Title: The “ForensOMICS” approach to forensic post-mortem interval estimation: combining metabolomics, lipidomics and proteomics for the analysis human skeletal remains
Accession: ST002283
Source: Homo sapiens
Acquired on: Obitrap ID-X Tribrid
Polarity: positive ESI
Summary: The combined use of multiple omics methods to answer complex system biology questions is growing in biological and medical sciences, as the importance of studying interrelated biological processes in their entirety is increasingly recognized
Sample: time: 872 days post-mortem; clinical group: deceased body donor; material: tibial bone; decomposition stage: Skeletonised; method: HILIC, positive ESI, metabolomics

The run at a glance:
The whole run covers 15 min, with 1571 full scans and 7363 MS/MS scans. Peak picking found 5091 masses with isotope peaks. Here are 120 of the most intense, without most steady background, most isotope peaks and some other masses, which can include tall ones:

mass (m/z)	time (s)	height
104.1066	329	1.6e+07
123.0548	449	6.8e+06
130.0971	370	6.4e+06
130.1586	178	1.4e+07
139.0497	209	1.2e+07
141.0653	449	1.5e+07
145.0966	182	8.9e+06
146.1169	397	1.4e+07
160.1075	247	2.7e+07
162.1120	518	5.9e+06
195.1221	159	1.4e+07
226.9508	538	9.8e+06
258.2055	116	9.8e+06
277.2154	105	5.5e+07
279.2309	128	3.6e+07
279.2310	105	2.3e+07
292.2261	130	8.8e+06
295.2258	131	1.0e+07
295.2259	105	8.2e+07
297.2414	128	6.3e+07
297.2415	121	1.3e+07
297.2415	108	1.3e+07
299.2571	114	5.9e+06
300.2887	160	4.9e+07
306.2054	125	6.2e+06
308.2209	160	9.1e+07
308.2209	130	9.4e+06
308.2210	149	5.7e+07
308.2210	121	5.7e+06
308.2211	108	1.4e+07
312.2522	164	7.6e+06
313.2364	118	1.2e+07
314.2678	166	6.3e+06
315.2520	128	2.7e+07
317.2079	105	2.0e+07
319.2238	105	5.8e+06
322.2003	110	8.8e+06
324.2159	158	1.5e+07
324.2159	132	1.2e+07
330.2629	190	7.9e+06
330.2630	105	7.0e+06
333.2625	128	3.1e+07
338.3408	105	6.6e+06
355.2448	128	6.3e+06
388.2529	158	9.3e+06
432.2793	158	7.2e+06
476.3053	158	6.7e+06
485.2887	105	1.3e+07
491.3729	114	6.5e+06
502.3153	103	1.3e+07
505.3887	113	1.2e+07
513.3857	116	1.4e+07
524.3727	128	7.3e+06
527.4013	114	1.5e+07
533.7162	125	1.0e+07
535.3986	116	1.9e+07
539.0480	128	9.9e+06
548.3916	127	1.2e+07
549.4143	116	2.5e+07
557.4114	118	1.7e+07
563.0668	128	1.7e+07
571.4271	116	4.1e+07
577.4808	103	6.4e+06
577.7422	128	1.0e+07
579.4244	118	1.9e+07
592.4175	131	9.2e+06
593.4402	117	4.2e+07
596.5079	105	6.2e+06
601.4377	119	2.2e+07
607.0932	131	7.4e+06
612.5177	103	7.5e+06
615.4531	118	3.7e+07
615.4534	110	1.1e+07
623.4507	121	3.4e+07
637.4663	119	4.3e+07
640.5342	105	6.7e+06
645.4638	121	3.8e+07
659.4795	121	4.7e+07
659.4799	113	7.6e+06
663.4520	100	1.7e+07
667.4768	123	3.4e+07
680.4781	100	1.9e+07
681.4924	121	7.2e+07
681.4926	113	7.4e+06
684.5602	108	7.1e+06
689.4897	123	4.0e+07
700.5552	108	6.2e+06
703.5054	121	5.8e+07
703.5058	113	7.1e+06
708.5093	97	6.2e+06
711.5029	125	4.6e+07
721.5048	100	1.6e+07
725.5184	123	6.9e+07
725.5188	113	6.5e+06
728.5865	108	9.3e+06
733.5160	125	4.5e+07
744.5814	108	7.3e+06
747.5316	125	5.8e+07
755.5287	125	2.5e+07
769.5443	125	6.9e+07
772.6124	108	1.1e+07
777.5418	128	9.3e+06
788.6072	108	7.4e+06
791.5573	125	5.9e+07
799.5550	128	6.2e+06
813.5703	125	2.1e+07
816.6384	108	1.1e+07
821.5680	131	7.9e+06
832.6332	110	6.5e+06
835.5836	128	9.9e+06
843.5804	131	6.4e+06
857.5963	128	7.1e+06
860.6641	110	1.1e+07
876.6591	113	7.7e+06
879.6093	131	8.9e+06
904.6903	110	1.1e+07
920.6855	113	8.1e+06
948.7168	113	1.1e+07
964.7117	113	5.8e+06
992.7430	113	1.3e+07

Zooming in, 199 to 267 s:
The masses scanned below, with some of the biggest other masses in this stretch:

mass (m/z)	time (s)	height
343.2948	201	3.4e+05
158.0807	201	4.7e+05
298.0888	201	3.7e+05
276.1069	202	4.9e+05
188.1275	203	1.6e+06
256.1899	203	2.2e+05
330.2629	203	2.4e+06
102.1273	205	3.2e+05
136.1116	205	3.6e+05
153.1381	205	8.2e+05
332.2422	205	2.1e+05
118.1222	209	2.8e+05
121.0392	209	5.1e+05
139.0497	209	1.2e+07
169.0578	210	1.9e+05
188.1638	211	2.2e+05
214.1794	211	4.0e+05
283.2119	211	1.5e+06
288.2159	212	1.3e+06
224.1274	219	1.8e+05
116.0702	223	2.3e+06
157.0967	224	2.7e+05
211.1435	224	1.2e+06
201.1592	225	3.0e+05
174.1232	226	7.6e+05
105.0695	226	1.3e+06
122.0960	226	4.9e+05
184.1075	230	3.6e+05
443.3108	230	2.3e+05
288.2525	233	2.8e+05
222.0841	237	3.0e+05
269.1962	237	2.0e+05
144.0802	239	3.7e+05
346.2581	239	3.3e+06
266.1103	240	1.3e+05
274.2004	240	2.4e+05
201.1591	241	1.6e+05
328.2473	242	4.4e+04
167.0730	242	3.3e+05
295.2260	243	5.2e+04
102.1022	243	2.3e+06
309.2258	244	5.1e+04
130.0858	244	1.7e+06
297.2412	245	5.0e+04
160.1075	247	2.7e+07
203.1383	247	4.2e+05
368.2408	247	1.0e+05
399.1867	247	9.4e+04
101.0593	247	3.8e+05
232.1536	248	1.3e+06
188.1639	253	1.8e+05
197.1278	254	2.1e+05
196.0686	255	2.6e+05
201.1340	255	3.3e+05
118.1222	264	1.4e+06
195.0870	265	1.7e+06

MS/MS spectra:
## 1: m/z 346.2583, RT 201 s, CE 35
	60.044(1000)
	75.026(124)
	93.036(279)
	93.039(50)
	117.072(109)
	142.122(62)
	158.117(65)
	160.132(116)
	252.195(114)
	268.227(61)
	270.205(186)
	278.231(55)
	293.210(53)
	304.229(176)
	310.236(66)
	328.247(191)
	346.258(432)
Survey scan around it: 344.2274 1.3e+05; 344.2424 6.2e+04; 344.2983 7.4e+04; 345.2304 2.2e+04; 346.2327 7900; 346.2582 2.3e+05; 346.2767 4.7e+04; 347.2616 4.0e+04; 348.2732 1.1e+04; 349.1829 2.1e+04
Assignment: Likely formula C18H35NO5 ([M+H]+, ion C18H36NO5+). (p = 0.72).
Annotated peaks:
346.258: precursor
328.247: C18H34NO4+ (H2O lost)
310.236: C18H32NO3+ (2 H2O lost)
293.210: C18H29O3+ (2 H2O + NH3 lost)
278.231: C14H32NO4+ (C4H4O lost)
270.205: C15H28NO3+ (C3H8O2 lost)
252.195: C15H26NO2+
160.132: C8H18NO2+
158.117: C8H16NO2+
142.122: C8H16NO+
60.044: C2H6NO+

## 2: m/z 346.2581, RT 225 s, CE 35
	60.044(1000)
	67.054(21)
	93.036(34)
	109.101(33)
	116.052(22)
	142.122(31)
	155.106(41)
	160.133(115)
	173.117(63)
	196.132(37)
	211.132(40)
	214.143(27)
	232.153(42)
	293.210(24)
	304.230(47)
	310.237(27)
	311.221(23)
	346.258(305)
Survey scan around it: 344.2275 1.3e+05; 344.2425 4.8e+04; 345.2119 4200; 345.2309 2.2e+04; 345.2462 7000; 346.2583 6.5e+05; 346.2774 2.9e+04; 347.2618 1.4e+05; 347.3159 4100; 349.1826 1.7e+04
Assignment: Best ion formula, uncertain: C18H36NO5+. This ion alone may not settle the call. (p = 0.73).
Annotated peaks:
346.258: precursor
232.153: C11H22NO4+
173.117: C9H17O3+
160.133: C8H18NO2+
155.106: C9H15O2+
60.044: C2H6NO+

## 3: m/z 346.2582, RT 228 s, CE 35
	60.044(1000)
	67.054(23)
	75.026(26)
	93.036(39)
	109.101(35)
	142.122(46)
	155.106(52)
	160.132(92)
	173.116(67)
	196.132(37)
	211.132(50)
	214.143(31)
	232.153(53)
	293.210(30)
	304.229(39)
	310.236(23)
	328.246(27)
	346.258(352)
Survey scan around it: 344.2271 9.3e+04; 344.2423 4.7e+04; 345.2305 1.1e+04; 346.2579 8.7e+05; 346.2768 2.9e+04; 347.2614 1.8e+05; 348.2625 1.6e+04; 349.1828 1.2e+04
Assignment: Best ion formula, uncertain: C18H36NO5+. This ion alone may not settle the call. (p = 0.52).
Annotated peaks:
346.258: precursor
232.153: C11H22NO4+
173.116: C9H17O3+
160.132: C8H18NO2+
155.106: C9H15O2+
142.122: C8H16NO+
60.044: C2H6NO+

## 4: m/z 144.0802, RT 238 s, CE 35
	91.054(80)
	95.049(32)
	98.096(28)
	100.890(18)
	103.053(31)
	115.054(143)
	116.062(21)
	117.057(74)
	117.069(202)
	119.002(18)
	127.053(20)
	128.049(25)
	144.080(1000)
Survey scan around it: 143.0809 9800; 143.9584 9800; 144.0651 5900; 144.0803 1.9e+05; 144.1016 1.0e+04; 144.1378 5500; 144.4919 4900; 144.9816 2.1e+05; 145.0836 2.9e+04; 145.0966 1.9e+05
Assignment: Ion formula C10H10N+; adduct and structure open. (p = 1.00).
Annotated peaks:
144.080: precursor
128.049: C9H6N+ (CH4 lost)
127.053: C10H7+ (NH3 lost)
117.069: C9H9+ (HCN lost)
117.057: C8H7N+•
116.062: C9H8+•
115.054: C9H7+ (CH3N lost)
103.053: C8H7+ (C2H3N lost)
91.054: C7H7+ (C3H3N lost)

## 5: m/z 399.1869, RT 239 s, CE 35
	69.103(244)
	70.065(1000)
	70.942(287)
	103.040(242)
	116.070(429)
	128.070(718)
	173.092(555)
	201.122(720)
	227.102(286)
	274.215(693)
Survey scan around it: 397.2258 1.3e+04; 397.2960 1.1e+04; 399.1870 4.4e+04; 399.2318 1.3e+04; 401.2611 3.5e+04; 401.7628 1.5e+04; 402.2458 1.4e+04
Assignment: Best ion formula, uncertain: C17H27N4O7+. (p = 0.65).
Annotated peaks:
227.102: C10H15N2O4+
201.122: C9H17N2O3+
173.092: C7H13N2O3+
128.070: C6H10NO2+
116.070: C5H10NO2+
70.065: C4H8N+

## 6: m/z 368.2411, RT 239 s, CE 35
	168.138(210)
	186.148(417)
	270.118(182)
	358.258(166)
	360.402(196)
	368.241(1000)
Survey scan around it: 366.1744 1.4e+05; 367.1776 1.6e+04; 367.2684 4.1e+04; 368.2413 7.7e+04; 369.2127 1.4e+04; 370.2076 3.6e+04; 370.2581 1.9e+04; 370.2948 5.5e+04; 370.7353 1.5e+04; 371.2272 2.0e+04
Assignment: Best ion formula, uncertain: C20H34NO5+. This scan alone may not settle the call. (p = 0.69).
Annotated peaks:
368.241: precursor
186.148: C10H20NO2+
168.138: C10H18NO+

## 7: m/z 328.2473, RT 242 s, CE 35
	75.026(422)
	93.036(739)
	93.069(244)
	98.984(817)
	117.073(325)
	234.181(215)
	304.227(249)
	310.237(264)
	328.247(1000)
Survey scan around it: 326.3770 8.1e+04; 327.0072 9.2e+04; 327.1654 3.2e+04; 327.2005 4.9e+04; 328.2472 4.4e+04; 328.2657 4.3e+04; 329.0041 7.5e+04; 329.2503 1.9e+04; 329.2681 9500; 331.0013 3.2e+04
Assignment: Best ion formula, uncertain: C18H34NO4+. This ion alone may not settle the call. Some main peaks are unassigned, so the spectrum may be mixed.

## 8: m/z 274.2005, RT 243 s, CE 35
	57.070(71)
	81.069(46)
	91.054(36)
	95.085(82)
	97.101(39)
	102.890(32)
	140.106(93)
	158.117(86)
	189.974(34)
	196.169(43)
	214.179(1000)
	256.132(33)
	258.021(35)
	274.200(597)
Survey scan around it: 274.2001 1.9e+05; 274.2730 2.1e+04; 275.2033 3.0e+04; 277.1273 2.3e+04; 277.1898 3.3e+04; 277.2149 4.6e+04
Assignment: Ion formula C14H28NO4+; adduct and structure open. (p = 1.00).
Annotated peaks:
274.200: precursor
214.179: C12H24NO2+ (C2H4O2 lost)
196.169: C12H22NO+ (C2H6O3 lost)
158.117: C8H16NO2+
140.106: C8H14NO+
95.085: C7H11+
81.069: C6H9+
57.070: C4H9+

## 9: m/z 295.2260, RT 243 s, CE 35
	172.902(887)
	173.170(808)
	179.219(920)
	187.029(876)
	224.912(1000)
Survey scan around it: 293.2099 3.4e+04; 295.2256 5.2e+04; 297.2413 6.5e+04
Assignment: Ion formula C18H31O3+; adduct and structure open. This scan alone may not settle the call. Some main peaks are unassigned, so the spectrum may be mixed.

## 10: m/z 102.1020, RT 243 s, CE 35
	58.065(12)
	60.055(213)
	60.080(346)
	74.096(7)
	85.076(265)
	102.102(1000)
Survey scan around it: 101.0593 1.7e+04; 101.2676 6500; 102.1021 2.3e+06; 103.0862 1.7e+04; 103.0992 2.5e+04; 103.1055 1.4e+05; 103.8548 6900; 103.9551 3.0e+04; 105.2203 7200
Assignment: [M+H]+ of C4H11N3; best candidate, uncertain: 2-propylguanidine, CCCN=C(N)N. (p = 0.53).
Chance of each structure for C4H11N3 [M+H]+:
0.53 2-propylguanidine, CCCN=C(N)N
0.47 other
Annotated peaks:
102.102: precursor
85.076: C4H9N2+ (NH3 lost)
60.080: C3H10N+ (CH2N2 lost)

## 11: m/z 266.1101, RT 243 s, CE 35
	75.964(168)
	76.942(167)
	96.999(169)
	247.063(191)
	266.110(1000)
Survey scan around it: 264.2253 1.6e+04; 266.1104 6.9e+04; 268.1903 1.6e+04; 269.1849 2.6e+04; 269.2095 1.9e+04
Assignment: Best ion formula, uncertain: C10H17N3NaO4+. This ion alone may not settle the call.

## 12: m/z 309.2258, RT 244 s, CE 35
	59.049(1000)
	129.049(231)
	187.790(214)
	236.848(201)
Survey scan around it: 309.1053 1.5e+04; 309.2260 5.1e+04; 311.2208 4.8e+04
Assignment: [M+H]+ of C15H32O6; best candidate, uncertain: PPG (5), CC(O)COC(C)COC(C)COC(C)COC(C)CO. This scan alone may not settle the call. (p = 0.53).
Chance of each structure for C15H32O6 [M+H]+:
0.53 PPG (5), CC(O)COC(C)COC(C)COC(C)COC(C)CO
0.47 other
Annotated peaks:
59.049: C3H7O+

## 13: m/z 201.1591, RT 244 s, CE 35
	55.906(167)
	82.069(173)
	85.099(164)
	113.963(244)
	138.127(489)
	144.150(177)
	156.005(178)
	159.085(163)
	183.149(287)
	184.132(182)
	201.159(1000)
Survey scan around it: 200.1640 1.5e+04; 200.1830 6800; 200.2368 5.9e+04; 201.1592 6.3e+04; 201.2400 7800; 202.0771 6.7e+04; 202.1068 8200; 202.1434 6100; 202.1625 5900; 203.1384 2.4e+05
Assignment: Best ion formula, uncertain: C10H21N2O2+. (p = 0.84).
Chance of each structure for C10H20N2O2 [M+H]+:
0.11 2-amino-9-iminodecanoic acid, CC(=N)CCCCCCC(N)C(=O)O
0.89 other
Annotated peaks:
201.159: precursor
184.132: C10H18NO2+ (NH3 lost)
183.149: C10H19N2O+ (H2O lost)
138.127: C9H16N+ (CH5NO2 lost)

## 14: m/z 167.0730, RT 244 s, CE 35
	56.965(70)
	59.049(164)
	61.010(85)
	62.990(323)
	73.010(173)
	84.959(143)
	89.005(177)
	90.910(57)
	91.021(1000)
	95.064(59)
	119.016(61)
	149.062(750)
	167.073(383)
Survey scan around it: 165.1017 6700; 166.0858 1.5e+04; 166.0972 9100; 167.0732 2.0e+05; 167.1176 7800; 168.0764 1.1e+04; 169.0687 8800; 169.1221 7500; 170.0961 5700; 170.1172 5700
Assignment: Likely formula C6H14O3S ([M+H]+, ion C6H15O3S+). (p = 0.99).
Chance of each structure for C6H14O3S [M+H]+:
0.09 3-(3-hydroxypropylsulfinyl)propan-1-ol, O=S(CCCO)CCCO (in silico)
0.05 1-(2-hydroxypropylsulfinyl)propan-2-ol, CC(O)CS(=O)CC(C)O
0.03 3-(3-hydroxypropylsulfanyl)propane-1,2-diol, OCCCSCC(O)CO (in silico)
0.83 other
Annotated peaks:
167.073: precursor
149.062: C6H13O2S+ (H2O lost)
119.016: C4H7O2S+
91.021: C3H7OS+ (C3H8O2 lost)
89.005: C3H5OS+
73.010: C3H5S+
62.990: CH3OS+
61.010: C2H5S+
59.049: C3H7O+

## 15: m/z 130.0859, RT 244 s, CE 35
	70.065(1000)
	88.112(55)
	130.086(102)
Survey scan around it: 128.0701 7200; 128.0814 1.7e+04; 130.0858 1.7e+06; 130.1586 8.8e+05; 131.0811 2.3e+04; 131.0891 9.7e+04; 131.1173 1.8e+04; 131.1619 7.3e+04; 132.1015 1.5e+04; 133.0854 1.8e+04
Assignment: Ion formula C6H12NO2+; adduct and structure open. (p = 0.99).
Chance of each structure for C6H11NO2 [M+H]+:
0.14 O=C(O)CC1CCCN1
0.06 Methyl D-prolinate, COC(=O)C1CCCN1
0.80 other
Annotated peaks:
130.086: precursor
70.065: C4H8N+ (C2H4O2 lost)

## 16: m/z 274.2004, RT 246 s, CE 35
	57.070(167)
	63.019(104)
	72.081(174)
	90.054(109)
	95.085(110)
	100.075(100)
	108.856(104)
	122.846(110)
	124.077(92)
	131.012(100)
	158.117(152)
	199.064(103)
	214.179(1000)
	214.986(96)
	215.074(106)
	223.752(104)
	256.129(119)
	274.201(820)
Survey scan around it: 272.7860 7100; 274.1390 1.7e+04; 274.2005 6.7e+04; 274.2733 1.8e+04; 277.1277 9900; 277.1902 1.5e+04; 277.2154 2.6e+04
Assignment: Best ion formula, uncertain: C14H28NO4+. (p = 0.79).
Chance of each structure for C14H27NO4 [M+H]+:
0.25 3-[2-carboxyethyl(octyl)amino]propanoic acid, CCCCCCCCN(CCC(=O)O)CCC(=O)O
0.75 other
Annotated peaks:
274.201: precursor
214.179: C12H24NO2+ (C2H4O2 lost)
158.117: C8H16NO2+
100.075: C5H10NO+
95.085: C7H11+
90.054: C3H8NO2+
72.081: C4H10N+
57.070: C4H9+

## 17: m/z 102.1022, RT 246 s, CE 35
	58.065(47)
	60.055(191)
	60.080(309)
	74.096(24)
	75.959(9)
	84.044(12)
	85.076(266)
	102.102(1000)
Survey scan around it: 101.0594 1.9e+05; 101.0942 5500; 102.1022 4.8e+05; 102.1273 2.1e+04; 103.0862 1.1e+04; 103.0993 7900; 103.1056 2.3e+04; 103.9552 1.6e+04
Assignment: [M+H]+ of C4H11N3; best candidate, uncertain: 2-propylguanidine, CCCN=C(N)N. (p = 0.53). Likely class: Organonitrogen compounds.
Chance of each structure for C4H11N3 [M+H]+:
0.53 2-propylguanidine, CCCN=C(N)N
0.47 other
Annotated peaks:
102.102: precursor
85.076: C4H9N2+ (NH3 lost)
60.080: C3H10N+ (CH2N2 lost)
58.065: C3H8N+ (CH4N2 lost)

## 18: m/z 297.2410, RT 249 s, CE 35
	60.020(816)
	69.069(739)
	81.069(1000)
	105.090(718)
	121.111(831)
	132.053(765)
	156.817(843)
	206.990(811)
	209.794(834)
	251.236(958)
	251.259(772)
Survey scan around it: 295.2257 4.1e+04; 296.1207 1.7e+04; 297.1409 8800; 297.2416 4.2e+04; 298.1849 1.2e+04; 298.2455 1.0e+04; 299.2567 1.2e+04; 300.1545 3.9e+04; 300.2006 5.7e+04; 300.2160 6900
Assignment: Best ion formula, uncertain: C18H33O3+. Some main peaks are unassigned, so the spectrum may be mixed.

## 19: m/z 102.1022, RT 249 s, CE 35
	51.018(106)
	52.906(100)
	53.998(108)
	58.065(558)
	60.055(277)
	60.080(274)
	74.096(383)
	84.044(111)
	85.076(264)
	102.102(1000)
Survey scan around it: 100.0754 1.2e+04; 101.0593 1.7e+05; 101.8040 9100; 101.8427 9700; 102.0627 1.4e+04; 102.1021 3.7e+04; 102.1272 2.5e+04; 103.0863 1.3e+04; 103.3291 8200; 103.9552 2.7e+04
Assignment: Likely formula C4H11N3 ([M+H]+, ion C4H12N3+). (p = 0.93). Likely class: Organonitrogen compounds.
Chance of each structure for C4H11N3 [M+H]+:
0.08 2-propylguanidine, CCCN=C(N)N
0.04 N-amino-N'-propylmethanimidamide, CCCN=CNN
0.88 other
Annotated peaks:
102.102: precursor
85.076: C4H9N2+ (NH3 lost)
60.080: C3H10N+ (CH2N2 lost)
58.065: C3H8N+ (CH4N2 lost)

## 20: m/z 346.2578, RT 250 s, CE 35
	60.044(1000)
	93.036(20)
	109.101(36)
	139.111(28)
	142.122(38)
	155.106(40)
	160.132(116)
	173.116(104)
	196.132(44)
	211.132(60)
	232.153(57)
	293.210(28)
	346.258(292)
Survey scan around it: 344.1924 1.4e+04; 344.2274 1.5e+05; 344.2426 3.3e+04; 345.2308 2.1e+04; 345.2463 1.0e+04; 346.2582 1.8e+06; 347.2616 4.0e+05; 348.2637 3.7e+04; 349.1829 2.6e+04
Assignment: Candidate ion formulas, none certain: C18H36NO5+ 0.76. If right, neutral C18H35NO5, [M+H]+. Assuming C18H36NO5+: fragment formulas: 232.153 C11H22NO4+, 173.116 C9H17O3+, 160.132 C8H18NO2+, 60.044 C2H6NO+.

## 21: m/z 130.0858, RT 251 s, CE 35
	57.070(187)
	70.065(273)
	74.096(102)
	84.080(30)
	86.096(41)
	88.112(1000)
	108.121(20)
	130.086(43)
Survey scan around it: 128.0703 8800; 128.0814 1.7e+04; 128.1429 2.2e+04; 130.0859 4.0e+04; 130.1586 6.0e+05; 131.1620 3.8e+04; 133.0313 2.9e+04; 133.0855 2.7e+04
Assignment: Likely formula C6H11NO2 ([M+H]+, ion C6H12NO2+). The spectrum may be mixed.

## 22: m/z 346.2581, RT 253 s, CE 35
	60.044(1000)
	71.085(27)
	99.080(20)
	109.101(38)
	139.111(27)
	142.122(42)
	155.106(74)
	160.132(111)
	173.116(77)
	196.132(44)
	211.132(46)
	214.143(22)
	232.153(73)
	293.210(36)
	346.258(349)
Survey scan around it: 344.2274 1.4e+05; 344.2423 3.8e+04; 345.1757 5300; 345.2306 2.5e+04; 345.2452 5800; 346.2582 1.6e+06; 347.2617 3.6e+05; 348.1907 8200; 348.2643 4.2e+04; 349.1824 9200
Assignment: Formula C18H35NO5 ([M+H]+), rings plus double bonds: 2. No structure assigned.
Annotated peaks:
346.258: precursor
232.153: C11H22NO4+
173.116: C9H17O3+
160.132: C8H18NO2+
155.106: C9H15O2+
142.122: C8H16NO+
60.044: C2H6NO+

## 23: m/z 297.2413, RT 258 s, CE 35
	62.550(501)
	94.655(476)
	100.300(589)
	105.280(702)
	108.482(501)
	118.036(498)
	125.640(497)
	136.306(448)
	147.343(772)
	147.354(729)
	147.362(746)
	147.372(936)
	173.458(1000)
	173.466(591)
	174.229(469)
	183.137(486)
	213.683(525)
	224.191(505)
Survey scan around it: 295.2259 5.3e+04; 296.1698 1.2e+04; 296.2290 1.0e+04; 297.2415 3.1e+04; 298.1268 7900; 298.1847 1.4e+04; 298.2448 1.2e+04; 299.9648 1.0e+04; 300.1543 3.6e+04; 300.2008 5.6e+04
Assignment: Ion formula C18H33O3+; adduct and structure open. This scan alone may not settle the call. Some main peaks are unassigned, so the spectrum may be mixed.

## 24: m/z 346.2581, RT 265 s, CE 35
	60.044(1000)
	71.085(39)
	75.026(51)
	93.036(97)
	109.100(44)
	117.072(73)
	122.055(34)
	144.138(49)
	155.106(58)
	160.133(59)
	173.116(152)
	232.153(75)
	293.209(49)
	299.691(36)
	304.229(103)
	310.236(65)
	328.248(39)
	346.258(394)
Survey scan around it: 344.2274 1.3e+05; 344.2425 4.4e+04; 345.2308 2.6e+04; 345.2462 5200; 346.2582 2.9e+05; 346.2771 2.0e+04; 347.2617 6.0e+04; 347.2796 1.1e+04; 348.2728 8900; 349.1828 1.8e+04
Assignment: The ion is best explained as C18H36NO5+.
Annotated peaks:
346.258: precursor
310.236: C18H32NO3+ (2 H2O lost)
293.209: C18H29O3+ (2 H2O + NH3 lost)
232.153: C11H22NO4+
173.116: C9H17O3+
160.133: C8H18NO2+
155.106: C9H15O2+
144.138: C8H18NO+
109.100: C8H13+
60.044: C2H6NO+

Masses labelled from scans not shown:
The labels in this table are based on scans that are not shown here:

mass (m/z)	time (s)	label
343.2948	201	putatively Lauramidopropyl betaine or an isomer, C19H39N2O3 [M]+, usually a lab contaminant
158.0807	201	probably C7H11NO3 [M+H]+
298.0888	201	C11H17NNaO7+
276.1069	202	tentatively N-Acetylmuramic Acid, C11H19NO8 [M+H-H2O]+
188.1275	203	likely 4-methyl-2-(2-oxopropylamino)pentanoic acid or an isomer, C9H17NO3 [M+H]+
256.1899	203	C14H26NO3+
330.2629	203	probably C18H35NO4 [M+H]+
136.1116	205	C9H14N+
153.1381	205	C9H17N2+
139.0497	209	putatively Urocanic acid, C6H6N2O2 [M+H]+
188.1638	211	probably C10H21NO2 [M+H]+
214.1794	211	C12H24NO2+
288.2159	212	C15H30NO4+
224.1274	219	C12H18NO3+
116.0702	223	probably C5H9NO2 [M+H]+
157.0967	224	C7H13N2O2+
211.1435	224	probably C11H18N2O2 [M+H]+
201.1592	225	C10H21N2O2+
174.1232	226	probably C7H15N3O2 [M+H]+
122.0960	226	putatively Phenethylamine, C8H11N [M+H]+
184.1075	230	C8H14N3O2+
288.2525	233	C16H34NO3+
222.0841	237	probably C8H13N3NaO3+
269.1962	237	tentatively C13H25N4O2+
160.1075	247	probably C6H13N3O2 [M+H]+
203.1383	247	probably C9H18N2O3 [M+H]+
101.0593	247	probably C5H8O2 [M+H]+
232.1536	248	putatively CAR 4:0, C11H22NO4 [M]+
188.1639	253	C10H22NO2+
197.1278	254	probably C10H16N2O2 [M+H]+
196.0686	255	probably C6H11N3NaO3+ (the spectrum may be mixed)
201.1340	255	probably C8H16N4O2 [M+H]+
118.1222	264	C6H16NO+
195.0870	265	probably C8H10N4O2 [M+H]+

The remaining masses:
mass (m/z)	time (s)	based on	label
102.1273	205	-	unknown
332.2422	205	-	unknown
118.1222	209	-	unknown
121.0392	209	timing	probably [M+H-H2O]+ of the molecule that gives 139.0497 (putatively Urocanic acid)
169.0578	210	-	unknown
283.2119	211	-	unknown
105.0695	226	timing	probably [M+H-NH3]+ of the molecule that gives 122.0960 (putatively Phenethylamine)
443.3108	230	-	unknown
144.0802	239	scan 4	C10H10N+
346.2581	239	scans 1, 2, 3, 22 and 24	probably C18H35NO5 [M+H]+
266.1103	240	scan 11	tentatively C10H17N3NaO4+
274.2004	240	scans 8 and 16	C14H28NO4+
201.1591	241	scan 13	tentatively C10H21N2O2+
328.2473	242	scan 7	tentatively C18H34NO4+ (the spectrum may be mixed)
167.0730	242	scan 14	probably C6H14O3S [M+H]+
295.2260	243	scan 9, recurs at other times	probably C18H31O3+ (the spectrum may be mixed) (perhaps background, or a peak's tail)
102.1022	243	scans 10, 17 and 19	tentatively 2-propylguanidine, C4H11N3 [M+H]+
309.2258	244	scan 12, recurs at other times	tentatively PPG (5), C15H32O6 [M+H]+, usually a lab contaminant (perhaps background, or a peak's tail)
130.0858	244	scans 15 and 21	probably C6H11NO2 [M+H]+ (the spectrum may be mixed)
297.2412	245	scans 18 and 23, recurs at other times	tentatively C18H33O3+ (the spectrum may be mixed) (perhaps background, or a peak's tail)
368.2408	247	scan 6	tentatively C20H34NO5+
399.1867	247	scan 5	tentatively C17H27N4O7+

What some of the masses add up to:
- At 209 s, 2 masses probably come from one molecule, putatively Urocanic acid (C6H6N2O2): 139.0497 [M+H]+ and 121.0392 [M+H-H2O]+.
- At 226 s, 2 masses probably come from one molecule, putatively Phenethylamine (C8H11N): 122.0960 [M+H]+ and 105.0695 [M+H-NH3]+.